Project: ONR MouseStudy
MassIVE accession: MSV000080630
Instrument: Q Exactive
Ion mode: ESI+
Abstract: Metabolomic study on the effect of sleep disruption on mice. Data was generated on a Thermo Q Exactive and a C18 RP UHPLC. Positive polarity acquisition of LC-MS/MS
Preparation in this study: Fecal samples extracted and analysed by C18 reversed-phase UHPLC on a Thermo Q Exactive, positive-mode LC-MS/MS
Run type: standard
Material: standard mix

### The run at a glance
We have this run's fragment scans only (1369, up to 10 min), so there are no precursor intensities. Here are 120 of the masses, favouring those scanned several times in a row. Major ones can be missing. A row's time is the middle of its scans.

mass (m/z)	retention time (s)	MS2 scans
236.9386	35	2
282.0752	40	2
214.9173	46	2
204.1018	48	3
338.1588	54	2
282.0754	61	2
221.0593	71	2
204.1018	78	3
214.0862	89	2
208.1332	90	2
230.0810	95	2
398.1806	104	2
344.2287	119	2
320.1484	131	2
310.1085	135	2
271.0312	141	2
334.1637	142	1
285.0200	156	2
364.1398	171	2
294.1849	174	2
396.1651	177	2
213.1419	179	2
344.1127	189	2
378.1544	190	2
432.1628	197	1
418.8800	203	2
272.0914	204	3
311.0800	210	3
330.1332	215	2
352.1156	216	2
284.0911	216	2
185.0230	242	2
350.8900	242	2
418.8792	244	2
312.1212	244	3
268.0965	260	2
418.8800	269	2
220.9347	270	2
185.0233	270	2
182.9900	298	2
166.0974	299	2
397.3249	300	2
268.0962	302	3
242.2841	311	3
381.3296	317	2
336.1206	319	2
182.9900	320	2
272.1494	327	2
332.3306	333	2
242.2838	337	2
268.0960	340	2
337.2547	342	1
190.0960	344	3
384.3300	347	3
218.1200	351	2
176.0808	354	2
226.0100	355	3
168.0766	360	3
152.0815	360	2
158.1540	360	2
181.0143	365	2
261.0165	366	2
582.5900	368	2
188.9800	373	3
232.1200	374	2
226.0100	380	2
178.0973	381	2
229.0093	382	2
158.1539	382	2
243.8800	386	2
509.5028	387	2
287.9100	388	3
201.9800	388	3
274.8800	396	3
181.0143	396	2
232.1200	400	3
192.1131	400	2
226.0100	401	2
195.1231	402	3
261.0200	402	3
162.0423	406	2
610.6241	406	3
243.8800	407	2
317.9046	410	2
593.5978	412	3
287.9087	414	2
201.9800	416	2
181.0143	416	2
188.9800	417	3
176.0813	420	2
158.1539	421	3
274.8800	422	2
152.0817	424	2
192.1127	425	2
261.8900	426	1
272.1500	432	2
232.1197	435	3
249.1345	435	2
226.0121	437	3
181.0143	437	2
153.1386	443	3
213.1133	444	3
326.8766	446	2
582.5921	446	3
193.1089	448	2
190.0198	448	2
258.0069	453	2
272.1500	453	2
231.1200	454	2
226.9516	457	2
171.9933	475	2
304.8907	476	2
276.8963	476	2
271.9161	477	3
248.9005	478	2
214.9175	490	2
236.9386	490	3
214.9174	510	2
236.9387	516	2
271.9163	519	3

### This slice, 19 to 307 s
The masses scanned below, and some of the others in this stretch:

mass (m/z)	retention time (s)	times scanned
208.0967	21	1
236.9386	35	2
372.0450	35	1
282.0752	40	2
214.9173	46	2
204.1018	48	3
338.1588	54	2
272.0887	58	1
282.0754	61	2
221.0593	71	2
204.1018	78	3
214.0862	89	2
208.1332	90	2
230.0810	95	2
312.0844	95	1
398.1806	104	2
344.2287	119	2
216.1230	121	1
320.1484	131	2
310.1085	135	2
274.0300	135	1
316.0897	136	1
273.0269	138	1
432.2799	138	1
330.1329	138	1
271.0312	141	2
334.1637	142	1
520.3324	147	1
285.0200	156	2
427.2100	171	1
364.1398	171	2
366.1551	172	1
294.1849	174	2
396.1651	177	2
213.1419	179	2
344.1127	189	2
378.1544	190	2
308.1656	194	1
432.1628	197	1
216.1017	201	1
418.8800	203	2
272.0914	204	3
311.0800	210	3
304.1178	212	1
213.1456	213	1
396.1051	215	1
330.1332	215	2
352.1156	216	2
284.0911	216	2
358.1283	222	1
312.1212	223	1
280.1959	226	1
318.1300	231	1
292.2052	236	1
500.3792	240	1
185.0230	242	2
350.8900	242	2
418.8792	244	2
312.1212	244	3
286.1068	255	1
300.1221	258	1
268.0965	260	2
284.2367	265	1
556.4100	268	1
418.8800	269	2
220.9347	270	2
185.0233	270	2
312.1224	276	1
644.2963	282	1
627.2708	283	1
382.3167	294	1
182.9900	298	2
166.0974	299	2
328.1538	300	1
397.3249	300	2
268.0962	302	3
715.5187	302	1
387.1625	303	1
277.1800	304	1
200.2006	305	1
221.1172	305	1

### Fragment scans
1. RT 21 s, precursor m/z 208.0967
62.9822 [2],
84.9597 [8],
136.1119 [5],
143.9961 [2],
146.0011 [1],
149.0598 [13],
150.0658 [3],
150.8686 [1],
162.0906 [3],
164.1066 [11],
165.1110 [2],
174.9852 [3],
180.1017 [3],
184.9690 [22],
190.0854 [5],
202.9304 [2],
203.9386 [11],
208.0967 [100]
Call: Ion formula C11H14NO3+; adduct and structure open.

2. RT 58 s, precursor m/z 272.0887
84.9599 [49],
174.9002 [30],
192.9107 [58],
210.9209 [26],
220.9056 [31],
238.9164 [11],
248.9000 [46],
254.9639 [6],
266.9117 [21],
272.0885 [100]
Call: Likely inorganic or metal-containing ion.

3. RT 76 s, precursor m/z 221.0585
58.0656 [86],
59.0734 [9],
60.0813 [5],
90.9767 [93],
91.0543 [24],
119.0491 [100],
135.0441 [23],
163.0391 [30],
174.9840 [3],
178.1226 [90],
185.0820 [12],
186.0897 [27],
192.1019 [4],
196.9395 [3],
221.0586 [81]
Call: Best ion formula, uncertain: C10H10ClN4+. This spectrum alone may not be enough to confirm it.

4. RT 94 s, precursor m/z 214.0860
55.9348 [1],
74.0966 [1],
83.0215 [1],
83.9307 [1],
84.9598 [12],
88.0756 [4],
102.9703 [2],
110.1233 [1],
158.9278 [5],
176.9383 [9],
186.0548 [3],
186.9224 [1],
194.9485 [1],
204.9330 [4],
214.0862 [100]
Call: Best ion formula, uncertain: C13H12NO2+. Another ion of the same compound would help confirm this.

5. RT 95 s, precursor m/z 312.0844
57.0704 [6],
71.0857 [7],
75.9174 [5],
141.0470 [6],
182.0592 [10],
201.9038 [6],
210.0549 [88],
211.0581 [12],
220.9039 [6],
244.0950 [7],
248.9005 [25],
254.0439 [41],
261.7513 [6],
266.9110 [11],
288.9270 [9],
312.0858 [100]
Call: Small ions: 71.0857 C5H11+, 57.0704 C4H9+. Ranked ion formulas (unconfirmed): C15H13F3NO3+ 0.24.

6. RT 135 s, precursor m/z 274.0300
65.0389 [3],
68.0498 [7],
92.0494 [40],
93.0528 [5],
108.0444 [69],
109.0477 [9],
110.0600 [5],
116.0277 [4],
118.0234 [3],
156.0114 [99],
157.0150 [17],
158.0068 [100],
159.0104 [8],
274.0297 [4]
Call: Small ions: 92.0494 C6H6N+, 68.0498 C4H6N+.

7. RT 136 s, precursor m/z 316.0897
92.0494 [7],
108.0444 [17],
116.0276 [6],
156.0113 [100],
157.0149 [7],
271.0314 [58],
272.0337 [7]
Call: Mass differences fit C2H7N to 271.0314. Small ions: 92.0494 C6H6N+. Ranked ion formulas (unconfirmed): C13H13F3N3O3+ 0.18.

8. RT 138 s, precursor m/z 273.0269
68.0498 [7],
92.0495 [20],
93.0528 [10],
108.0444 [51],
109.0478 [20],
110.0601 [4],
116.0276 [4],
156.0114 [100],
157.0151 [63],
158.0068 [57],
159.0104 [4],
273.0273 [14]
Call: Small ions: 92.0495 C6H6N+, 68.0498 C4H6N+.

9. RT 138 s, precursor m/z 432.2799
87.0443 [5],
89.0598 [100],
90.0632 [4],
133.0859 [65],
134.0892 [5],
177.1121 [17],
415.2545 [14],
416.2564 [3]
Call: [M+NH4]+ of C18H38O10, probably Nonaethylene glycol, OCCOCCOCCOCCOCCOCCOCCOCCOCCO.
Peaks:
415.2545 C18H39O10+ loss of NH3
177.1121 C8H17O4+ from *CCOCCOCCOCCO
133.0859 C6H13O3+ from *CCOCCOCCO
89.0598 C4H9O2+ from *CCOCCO
87.0443 C4H7O2+
Candidates for C18H38O10 [M+NH4]+, with the chance of each:
Nonaethylene glycol, OCCOCCOCCOCCOCCOCCOCCOCCOCCO 88%
other 12%

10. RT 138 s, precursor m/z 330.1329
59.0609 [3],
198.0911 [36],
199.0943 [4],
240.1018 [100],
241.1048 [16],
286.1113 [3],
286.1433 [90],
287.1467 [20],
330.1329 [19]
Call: Likely formula C18H19NO5 ([M+H]+, ion C18H20NO5+).
Peaks:
330.1329 precursor
286.1433 C17H20NO3+ loss of CO2
240.1018 C15H14NO2+ loss of C3H6O3
198.0911 C13H12NO+

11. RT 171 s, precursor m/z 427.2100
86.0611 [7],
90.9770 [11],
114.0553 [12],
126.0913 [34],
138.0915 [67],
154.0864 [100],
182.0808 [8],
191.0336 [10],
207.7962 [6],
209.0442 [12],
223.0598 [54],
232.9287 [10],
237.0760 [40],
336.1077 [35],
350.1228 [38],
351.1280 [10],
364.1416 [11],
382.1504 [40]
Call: Small ions: 114.0553 C5H8NO2+, 86.0611 C4H8NO+.

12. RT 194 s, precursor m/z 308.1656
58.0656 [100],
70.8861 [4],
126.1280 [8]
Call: Best ion formula, uncertain: C20H22NO2+. This scan alone may not settle the call.
Peaks:
126.1280 C8H16N+
58.0656 C3H8N+

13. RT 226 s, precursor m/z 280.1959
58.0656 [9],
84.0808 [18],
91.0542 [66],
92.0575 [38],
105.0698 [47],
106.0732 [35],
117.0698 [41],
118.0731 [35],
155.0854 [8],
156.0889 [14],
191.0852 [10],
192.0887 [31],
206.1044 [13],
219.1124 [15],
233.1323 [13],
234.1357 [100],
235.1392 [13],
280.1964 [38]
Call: Small ions: 58.0656 C3H8N+.

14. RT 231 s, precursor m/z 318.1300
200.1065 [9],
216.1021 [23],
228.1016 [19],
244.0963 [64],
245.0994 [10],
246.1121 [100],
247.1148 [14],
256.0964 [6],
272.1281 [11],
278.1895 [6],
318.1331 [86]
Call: Unknown.

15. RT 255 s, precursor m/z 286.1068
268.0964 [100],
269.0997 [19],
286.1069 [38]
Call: Ion formula C16H16NO4+; adduct and structure open.
Peaks:
286.1069 precursor
268.0964 C16H14NO3+ loss of H2O

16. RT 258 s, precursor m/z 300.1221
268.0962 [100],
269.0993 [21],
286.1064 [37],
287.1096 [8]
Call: Likely formula C17H17NO4 ([M+H]+, ion C17H18NO4+). Class: Coumarins and derivatives.
Peaks:
286.1064 C16H16NO4+ loss of CH2
268.0962 C16H14NO3+ loss of CH4O
Candidates for C17H17NO4 [M+H]+, with the chance of each:
COC(=O)c1cc2cc3c4c(c2oc1=O)CCCN4CCC3 (in silico) 20%
other 80%

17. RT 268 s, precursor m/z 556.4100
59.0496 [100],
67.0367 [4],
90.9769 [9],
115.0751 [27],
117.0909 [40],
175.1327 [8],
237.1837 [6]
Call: Likely formula C27H54O10 ([M+NH4]+, ion C27H58NO10+).
Peaks:
237.1837 C15H25O2+
175.1327 C9H19O3+
117.0909 C6H13O2+
115.0751 C6H11O2+
59.0496 C3H7O+
Candidates for C27H54O10 [M+NH4]+, with the chance of each:
CC(O)COC(C)COC(C)COC(C)COC(C)COC(C)COC(C)COC(C)COCC1CO1 (in silico) 11%
CC(CO)OCC(C)OCC(C)OCC(C)OCC(C)OCC(C)OCC(C)OCC(C)OCC1CO1 (in silico) 3%
other 86%

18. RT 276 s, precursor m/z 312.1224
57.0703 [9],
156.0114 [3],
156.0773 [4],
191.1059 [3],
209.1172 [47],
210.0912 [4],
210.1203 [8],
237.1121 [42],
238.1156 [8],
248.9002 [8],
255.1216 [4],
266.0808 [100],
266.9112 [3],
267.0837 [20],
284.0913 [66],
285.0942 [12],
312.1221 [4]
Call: Likely formula C18H17NO4 ([M+H]+, ion C18H18NO4+).
Peaks:
312.1221 precursor
284.0913 C16H14NO4+ loss of C2H4
266.0808 C16H12NO3+ loss of C2H6O
57.0703 C4H9+

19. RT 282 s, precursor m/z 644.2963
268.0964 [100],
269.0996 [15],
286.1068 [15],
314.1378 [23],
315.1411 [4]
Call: Tentatively Coumarin 314, CCOC(=O)c1cc2cc3c4c(c2oc1=O)CCCN4CCC3 (C18H19NO4, [2M+NH4]+). Another ion of the same compound would help confirm this.
Peaks:
314.1378 C18H20NO4+
286.1068 C16H16NO4+
268.0964 C16H14NO3+

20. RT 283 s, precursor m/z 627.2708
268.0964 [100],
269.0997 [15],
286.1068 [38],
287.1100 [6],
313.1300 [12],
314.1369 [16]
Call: Comes out with scan 19, and the two masses fit one molecule, C18H19NO4, as [2M+NH4]+ there and [2M+H]+ here. The ion is then C36H39N2O8+.
Peaks:
314.1369 C18H20NO4+
313.1300 C15H21O7+
286.1068 C16H16NO4+
268.0964 C16H14NO3+

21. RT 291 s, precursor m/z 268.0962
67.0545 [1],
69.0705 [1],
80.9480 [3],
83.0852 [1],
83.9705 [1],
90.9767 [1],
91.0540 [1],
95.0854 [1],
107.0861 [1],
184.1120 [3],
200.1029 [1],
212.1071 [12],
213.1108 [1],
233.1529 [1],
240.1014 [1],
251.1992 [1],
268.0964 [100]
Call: Ion formula C16H14NO3+; adduct and structure open.
Peaks:
268.0964 precursor
240.1014 C15H14NO2+ loss of CO
212.1071 C14H14NO+ loss of C2O2
184.1120 C13H14N+ loss of C3O3
91.0540 C7H7+
67.0545 C5H7+

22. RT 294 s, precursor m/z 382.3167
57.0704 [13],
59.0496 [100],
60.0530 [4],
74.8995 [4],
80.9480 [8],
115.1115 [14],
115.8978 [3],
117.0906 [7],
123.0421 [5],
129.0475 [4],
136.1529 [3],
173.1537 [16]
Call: Likely formula C19H40O6 ([M+NH4]+, ion C19H44NO6+).
Peaks:
173.1537 C10H21O2+
117.0906 C6H13O2+
115.1115 C7H15O+
59.0496 C3H7O+
57.0704 C4H9+
Candidates for C19H40O6 [M+NH4]+, with the chance of each:
5,8,11,14-tetramethyl-4,7,10,13,16-pentaoxaicosan-2-ol, CCCCOCC(C)OCC(C)OCC(C)OCC(C)OCC(C)O 21%
CCCCOC(C)COC(C)COC(C)COC(C)COC(C)CO 10%
CC(C)COC(C)COC(C)COC(C)COC(C)COC(C)CO 6%
other 63%

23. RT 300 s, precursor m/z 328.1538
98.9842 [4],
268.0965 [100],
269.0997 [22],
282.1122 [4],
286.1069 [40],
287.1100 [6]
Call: Likely formula C19H21NO4 ([M+H]+, ion C19H22NO4+).
Peaks:
286.1069 C16H16NO4+ loss of C3H6
268.0965 C16H14NO3+ loss of C3H8O
Candidates for C19H21NO4 [M+H]+, with the chance of each:
CC(C)OC(=O)c1cc2cc3c4c(c2oc1=O)CCCN4CCC3 46%
CCCOC(=O)c1cc2cc3c4c(c2oc1=O)CCCN4CCC3 (in silico) 3%
other 51%

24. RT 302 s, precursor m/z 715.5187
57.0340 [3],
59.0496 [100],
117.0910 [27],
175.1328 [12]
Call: [M+H]+ of C36H74O13: PPG (12), CC(O)COC(C)COC(C)COC(C)COC(C)COC(C)COC(C)COC(C)COC(C)COC(C)COC(C)COC(C)CO.
Peaks:
175.1328 C9H19O3+
117.0910 C6H13O2+
59.0496 C3H7O+
Candidates for C36H74O13 [M+H]+, with the chance of each:
PPG (12), CC(O)COC(C)COC(C)COC(C)COC(C)COC(C)COC(C)COC(C)COC(C)COC(C)COC(C)COC(C)CO 95%
other 5%

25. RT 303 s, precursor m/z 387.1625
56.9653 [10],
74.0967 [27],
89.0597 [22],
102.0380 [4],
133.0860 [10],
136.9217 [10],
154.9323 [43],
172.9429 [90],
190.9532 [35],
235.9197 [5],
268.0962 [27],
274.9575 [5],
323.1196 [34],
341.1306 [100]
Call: Small ions: 89.0597 C4H9O2+, 74.0967 C4H12N+.

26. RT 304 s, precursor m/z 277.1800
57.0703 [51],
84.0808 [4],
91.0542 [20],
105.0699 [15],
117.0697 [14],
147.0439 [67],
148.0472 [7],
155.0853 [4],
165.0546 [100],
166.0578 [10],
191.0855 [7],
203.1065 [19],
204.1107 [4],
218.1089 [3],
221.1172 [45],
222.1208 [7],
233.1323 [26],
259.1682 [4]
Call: Tentatively 3,5-Di-tert-butyl-4-hydroxycinnamic acid, (E)-, CC(C)(C)c1cc(C=CC(=O)O)cc(C(C)(C)C)c1O (C17H24O3, [M+H]+).
Peaks:
259.1682 C17H23O2+ loss of H2O
221.1172 C13H17O3+ loss of C4H8
203.1065 C13H15O2+ loss of C4H10O
165.0546 C9H9O3+
147.0439 C9H7O2+
117.0697 C9H9+
105.0699 C8H9+
91.0542 C7H7+
57.0703 C4H9+
Candidates for C17H24O3 [M+H]+, with the chance of each:
3,5-Di-tert-butyl-4-hydroxycinnamic acid, (E)-, CC(C)(C)c1cc(C=CC(=O)O)cc(C(C)(C)C)c1O 69%
6,8-ditert-butyl-2-hydroxy-2,3-dihydrochromen-4-one, CC(C)(C)c1cc2c(c(C(C)(C)C)c1)OC(O)CC2=O 4%
other 27%

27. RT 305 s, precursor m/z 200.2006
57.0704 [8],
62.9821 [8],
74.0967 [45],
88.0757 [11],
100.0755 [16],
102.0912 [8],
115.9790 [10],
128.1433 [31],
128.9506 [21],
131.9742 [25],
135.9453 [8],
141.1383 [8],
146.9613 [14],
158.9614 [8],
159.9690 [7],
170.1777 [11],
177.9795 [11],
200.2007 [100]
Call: Likely formula C12H25NO ([M+H]+, ion C12H26NO+).

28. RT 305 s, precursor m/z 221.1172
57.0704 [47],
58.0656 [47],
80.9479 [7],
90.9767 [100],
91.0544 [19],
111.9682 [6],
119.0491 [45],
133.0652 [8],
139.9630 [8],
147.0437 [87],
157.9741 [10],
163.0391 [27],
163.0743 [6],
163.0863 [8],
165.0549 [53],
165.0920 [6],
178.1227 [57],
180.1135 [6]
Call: Likely formula C13H16O3 ([M+H]+, ion C13H17O3+).
Peaks:
165.0920 C10H13O2+ loss of C3H4O
165.0549 C9H9O3+ loss of C4H8
163.0743 C10H11O2+ loss of C3H6O
163.0391 C9H7O3+ loss of C4H10
147.0437 C9H7O2+ loss of C4H10O
133.0652 C9H9O+ loss of C4H8O2
119.0491 C8H7O+
91.0544 C7H7+
57.0704 C4H9+
Candidates for C13H16O3 [M+H]+, with the chance of each:
3-(4-butoxyphenyl)prop-2-enoic acid, CCCCOc1ccc(C=CC(=O)O)cc1 9%
3-[4-(2-methylpropoxy)phenyl]prop-2-enoic acid, CC(C)COc1ccc(C=CC(=O)O)cc1 7%
3-(3-tert-butyl-4-hydroxyphenyl)prop-2-enoic acid, CC(C)(C)c1cc(C=CC(=O)O)ccc1O 3%
other 81%

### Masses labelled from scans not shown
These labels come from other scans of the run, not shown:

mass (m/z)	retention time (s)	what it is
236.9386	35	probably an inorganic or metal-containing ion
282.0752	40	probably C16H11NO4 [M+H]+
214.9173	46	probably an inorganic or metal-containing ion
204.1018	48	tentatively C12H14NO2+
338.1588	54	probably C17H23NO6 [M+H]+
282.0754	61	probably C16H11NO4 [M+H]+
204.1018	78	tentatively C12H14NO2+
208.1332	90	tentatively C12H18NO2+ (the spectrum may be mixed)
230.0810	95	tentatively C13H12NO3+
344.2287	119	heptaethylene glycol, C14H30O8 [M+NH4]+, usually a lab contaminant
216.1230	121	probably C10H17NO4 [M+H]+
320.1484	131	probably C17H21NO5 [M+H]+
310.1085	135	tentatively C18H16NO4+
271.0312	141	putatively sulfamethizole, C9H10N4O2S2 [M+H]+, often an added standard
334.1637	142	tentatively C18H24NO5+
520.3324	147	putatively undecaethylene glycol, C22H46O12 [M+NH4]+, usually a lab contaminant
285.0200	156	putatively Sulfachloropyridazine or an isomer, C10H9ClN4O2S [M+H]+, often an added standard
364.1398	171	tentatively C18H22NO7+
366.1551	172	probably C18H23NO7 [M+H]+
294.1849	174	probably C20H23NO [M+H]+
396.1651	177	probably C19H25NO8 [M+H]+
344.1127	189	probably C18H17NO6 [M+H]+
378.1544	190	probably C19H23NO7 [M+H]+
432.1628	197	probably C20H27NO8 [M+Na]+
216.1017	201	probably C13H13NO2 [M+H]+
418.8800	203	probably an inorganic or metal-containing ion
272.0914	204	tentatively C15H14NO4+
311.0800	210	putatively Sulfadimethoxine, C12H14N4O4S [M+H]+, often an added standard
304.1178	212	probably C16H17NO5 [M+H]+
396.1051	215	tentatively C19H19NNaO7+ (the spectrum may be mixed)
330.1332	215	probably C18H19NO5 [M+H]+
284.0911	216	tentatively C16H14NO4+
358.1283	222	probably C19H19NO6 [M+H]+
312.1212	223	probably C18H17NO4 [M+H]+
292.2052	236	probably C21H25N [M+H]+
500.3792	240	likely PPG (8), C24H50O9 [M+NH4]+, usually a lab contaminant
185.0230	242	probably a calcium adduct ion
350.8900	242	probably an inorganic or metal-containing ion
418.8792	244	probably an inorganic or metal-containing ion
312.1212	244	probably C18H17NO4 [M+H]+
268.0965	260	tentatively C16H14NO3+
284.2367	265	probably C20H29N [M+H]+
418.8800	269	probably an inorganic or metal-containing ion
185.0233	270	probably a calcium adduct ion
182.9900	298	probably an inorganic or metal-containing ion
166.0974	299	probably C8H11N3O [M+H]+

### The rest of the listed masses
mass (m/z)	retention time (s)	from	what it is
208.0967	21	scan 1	probably C11H14NO3+
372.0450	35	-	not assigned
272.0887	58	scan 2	probably an inorganic or metal-containing ion
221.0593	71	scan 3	tentatively C10H10ClN4+
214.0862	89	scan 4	tentatively C13H12NO2+
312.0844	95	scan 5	not assigned
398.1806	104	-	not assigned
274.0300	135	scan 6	not assigned
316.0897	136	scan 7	not assigned
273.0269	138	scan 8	not assigned
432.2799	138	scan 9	likely Nonaethylene glycol, C18H38O10 [M+NH4]+, usually a lab contaminant
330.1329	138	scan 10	probably C18H19NO5 [M+H]+
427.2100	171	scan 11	not assigned
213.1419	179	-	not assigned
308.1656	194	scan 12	tentatively C20H22NO2+
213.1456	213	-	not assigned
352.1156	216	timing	probably [M+Na]+ of the molecule that gives 330.1332 (C18H19NO5)
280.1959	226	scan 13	not assigned
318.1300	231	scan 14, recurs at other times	not assigned (perhaps background, or a peak's tail)
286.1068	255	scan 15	C16H16NO4+
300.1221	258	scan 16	probably C17H17NO4 [M+H]+
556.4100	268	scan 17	probably C27H54O10 [M+NH4]+
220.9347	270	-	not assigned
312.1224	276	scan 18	probably C18H17NO4 [M+H]+
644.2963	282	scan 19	tentatively Coumarin 314, C18H19NO4 [2M+NH4]+, usually a lab contaminant
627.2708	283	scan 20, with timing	probably [2M+H]+ of the molecule that gives 644.2963 (tentatively Coumarin 314), usually a lab contaminant
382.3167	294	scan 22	probably C19H40O6 [M+NH4]+
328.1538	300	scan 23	probably C19H21NO4 [M+H]+
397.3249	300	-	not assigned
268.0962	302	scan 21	C16H14NO3+
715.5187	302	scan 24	PPG (12), C36H74O13 [M+H]+, usually a lab contaminant
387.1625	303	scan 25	not assigned
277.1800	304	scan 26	tentatively 3,5-Di-tert-butyl-4-hydroxycinnamic acid, (E)-, C17H24O3 [M+H]+, usually a lab contaminant
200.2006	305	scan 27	probably C12H25NO [M+H]+
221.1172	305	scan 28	probably C13H16O3 [M+H]+

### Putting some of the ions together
- At 215 s, 2 masses probably come from one molecule, C18H19NO5: 330.1332 [M+H]+ and 352.1156 [M+Na]+.
- At 282 s, 2 masses probably come from one molecule, tentatively Coumarin 314 (C18H19NO4), usually a lab contaminant: 644.2963 [2M+NH4]+ and 627.2708 [2M+H]+.